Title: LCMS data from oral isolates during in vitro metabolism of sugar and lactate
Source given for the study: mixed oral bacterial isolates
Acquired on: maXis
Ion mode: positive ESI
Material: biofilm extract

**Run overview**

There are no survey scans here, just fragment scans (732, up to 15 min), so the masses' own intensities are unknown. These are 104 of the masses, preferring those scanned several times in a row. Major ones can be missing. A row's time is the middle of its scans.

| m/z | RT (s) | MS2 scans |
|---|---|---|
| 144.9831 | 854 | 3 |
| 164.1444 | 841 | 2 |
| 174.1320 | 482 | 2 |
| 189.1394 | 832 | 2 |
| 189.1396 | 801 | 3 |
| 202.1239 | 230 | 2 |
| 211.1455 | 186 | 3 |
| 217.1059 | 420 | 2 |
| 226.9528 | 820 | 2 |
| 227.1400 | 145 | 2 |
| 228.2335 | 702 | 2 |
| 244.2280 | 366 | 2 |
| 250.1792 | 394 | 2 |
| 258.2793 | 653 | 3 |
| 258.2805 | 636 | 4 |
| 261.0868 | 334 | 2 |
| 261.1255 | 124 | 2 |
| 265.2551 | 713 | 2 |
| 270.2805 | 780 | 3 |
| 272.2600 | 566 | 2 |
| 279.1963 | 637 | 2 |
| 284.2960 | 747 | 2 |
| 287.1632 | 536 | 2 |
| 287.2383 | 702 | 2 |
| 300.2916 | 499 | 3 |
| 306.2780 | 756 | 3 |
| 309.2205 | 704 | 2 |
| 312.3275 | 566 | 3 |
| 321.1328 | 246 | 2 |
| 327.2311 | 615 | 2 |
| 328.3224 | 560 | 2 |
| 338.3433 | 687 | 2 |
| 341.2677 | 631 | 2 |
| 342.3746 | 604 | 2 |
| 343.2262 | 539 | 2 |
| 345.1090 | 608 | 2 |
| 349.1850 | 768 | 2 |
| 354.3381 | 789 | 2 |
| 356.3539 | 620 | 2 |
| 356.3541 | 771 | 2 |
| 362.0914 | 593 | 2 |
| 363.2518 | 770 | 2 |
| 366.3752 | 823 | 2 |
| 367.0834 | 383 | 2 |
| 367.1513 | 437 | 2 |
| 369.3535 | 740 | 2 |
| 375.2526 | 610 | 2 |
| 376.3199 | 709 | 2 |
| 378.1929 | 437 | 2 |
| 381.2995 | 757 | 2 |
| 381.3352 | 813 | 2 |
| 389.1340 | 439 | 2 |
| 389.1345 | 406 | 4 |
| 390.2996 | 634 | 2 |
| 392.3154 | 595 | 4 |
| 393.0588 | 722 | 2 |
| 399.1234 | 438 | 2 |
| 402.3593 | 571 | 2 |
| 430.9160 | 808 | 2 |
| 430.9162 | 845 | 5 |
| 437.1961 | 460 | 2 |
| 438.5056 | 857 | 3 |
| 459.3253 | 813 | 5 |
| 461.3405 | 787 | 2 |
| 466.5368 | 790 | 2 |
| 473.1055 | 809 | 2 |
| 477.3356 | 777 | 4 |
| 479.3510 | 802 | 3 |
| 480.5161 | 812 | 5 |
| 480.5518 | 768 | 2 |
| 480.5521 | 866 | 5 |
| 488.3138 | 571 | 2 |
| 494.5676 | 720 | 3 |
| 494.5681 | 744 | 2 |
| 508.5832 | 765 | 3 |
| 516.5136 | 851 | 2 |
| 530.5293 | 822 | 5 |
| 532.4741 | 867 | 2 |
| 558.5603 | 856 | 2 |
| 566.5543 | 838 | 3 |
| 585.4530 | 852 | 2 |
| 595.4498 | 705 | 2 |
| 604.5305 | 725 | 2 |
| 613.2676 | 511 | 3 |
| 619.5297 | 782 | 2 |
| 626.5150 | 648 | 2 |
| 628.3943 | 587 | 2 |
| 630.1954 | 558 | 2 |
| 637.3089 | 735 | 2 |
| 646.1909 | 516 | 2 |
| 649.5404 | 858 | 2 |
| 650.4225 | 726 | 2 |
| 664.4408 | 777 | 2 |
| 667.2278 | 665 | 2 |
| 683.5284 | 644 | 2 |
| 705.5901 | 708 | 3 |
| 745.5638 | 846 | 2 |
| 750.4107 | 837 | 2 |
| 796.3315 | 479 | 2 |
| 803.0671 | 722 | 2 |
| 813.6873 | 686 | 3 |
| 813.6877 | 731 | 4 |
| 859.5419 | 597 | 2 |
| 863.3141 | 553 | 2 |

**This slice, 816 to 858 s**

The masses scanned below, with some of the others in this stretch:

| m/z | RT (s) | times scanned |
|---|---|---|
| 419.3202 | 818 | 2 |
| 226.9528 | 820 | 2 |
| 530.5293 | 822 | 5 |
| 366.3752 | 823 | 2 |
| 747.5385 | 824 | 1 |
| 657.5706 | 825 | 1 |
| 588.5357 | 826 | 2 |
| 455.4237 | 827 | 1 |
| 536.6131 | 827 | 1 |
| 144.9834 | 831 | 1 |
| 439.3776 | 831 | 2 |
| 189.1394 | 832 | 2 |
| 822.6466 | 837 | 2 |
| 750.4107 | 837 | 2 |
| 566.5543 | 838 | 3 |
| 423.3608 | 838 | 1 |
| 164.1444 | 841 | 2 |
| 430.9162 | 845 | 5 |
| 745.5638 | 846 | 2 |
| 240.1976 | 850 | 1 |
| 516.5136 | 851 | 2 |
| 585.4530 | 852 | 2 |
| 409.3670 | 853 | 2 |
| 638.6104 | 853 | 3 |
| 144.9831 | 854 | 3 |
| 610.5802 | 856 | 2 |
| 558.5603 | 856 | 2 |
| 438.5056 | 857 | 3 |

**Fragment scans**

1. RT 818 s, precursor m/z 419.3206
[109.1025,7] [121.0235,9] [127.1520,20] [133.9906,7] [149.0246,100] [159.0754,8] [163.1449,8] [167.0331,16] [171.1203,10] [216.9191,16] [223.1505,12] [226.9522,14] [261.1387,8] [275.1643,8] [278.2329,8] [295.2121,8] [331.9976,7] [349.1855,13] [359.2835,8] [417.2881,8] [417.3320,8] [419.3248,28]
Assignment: Tentative composition C26H43O4+. Class: Benzene and substituted derivatives.
Peak assignments:
  m/z 109.1025 C8H13+
  m/z 149.0246 C8H5O3+
  m/z 167.0331 C8H7O4+
  m/z 275.1643 C17H23O3+

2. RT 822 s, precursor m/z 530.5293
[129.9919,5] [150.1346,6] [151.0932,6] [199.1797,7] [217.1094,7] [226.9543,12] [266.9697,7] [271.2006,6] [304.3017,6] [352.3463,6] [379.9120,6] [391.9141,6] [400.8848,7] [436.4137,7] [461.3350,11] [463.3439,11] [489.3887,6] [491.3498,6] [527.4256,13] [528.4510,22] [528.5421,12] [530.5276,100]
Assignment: Tentative composition C34H69NNaO+. This ion alone may not settle the call.

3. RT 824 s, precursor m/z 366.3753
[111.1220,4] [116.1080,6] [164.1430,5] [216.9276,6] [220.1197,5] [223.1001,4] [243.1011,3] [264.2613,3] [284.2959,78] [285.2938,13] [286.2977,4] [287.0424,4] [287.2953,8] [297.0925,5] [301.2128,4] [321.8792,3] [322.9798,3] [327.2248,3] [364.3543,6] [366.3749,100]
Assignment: [M+H]+ of C24H47NO; probably N-cyclohexyloctadecanamide, CCCCCCCCCCCCCCCCCC(=O)NC1CCCCC1 or a near isomer. This scan alone may not settle the call.
Peak assignments:
  m/z 116.1080 C6H14NO+
  m/z 164.1430 C11H18N+
  m/z 284.2959 C18H38NO+
  m/z 366.3749 C24H48NO+ precursor

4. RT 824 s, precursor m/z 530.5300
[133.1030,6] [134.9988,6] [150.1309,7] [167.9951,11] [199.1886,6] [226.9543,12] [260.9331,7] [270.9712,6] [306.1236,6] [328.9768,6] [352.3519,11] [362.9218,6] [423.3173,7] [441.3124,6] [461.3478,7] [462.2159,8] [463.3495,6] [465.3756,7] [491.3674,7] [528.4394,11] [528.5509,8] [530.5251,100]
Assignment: Tentative composition C34H69NNaO+. This ion alone may not settle the call.

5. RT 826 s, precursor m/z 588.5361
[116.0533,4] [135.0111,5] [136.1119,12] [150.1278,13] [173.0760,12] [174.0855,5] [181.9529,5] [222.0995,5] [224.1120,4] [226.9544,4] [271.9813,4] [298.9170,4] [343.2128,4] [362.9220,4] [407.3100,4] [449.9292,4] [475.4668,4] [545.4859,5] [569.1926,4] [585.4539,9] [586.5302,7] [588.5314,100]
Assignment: Ion formula C36H71NNaO3+; adduct and structure open. This ion alone may not settle the call.

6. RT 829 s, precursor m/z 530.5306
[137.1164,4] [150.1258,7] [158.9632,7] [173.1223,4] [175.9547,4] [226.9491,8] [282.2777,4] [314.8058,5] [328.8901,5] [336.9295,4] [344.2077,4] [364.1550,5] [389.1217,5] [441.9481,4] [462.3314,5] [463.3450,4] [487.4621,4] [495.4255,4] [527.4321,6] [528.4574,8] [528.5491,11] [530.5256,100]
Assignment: Tentative composition C34H69NNaO+. This ion alone may not settle the call.

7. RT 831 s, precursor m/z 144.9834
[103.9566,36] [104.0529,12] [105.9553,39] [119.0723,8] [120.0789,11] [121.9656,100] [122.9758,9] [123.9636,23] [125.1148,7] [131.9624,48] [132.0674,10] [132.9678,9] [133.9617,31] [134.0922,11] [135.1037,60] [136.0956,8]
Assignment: Likely inorganic or metal-containing ion. This scan alone may not settle the call.

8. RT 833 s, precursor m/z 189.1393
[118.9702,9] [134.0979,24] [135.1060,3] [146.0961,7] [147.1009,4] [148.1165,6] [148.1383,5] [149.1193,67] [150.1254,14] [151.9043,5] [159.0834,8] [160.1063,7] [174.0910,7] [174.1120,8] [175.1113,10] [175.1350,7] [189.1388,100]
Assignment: Ion formula C12H17N2+; adduct and structure open. This scan alone may not settle the call.
Peak assignments:
  m/z 134.0979 C9H12N+
  m/z 146.0961 C10H12N+
  m/z 189.1388 C12H17N2+ precursor

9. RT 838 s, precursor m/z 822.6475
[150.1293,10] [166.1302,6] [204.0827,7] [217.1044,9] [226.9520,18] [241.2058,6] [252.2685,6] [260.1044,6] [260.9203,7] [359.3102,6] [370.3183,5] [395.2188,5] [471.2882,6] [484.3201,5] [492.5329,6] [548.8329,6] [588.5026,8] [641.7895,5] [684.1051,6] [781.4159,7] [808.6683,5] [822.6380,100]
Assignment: Tentative composition C46H89NNaO9+. This ion alone may not settle the call.

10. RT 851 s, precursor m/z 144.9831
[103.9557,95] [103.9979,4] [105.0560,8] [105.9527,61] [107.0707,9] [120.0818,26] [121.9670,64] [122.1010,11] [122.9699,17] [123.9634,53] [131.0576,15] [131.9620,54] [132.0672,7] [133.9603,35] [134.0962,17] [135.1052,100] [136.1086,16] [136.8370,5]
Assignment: Likely inorganic or metal-containing ion.

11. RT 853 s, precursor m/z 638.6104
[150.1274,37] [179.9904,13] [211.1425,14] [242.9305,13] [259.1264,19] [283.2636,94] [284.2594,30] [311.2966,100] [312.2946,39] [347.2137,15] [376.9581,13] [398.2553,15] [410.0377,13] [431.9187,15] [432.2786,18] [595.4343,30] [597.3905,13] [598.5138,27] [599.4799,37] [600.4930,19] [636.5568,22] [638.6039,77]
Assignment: Tentative composition C40H80NO4+. Much of the strong signal is not assigned to this ion.

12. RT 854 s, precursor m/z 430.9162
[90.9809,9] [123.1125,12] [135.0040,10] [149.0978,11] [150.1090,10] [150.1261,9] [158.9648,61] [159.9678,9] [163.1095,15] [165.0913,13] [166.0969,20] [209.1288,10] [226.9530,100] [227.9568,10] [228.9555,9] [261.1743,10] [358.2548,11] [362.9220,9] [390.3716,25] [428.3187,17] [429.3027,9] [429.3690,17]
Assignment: Likely salt cluster ion. This scan alone may not settle the call.

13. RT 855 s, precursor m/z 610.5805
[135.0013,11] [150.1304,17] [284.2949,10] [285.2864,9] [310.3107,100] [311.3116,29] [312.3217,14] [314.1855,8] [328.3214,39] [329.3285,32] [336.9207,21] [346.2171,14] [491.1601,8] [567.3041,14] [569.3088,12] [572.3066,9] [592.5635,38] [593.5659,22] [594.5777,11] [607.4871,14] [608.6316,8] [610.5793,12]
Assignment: C38H76NO4+; most likely C38H75NO4 as [M+H]+. No structure assigned. Class: Sphingolipids.
Peak assignments:
  m/z 284.2949 C18H38NO+
  m/z 310.3107 C20H40NO+
  m/z 312.3217 C20H42NO+
  m/z 328.3214 C20H42NO2+
  m/z 592.5635 C38H74NO3+
  m/z 610.5793 C38H76NO4+ precursor

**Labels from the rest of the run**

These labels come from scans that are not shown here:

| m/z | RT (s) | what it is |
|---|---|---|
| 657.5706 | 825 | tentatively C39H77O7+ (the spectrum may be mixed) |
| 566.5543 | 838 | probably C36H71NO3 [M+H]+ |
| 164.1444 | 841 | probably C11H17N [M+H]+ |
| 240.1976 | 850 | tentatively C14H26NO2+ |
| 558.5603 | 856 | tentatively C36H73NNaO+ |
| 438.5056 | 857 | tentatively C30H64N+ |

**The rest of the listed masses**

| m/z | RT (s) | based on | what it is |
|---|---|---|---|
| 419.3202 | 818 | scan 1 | tentatively C26H43O4+ |
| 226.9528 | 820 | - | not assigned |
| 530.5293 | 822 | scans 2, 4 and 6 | tentatively C34H69NNaO+ |
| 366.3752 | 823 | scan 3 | likely N-cyclohexyloctadecanamide or an isomer, C24H47NO [M+H]+, usually a lab contaminant |
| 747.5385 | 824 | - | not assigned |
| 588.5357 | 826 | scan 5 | probably C36H71NNaO3+ |
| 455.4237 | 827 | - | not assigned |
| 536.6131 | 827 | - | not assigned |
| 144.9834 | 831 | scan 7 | probably an inorganic or metal-containing ion |
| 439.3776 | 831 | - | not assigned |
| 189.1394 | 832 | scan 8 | probably C12H17N2+ |
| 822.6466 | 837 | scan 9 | tentatively C46H89NNaO9+ |
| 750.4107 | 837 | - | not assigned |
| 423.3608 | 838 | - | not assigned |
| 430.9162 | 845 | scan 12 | probably a salt cluster ion |
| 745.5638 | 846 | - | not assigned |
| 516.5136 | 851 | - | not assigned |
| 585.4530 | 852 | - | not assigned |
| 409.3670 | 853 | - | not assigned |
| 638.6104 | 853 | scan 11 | tentatively C40H80NO4+ (the spectrum may be mixed) |
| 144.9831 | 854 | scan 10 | probably an inorganic or metal-containing ion |
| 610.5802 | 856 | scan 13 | probably C38H75NO4 [M+H]+ |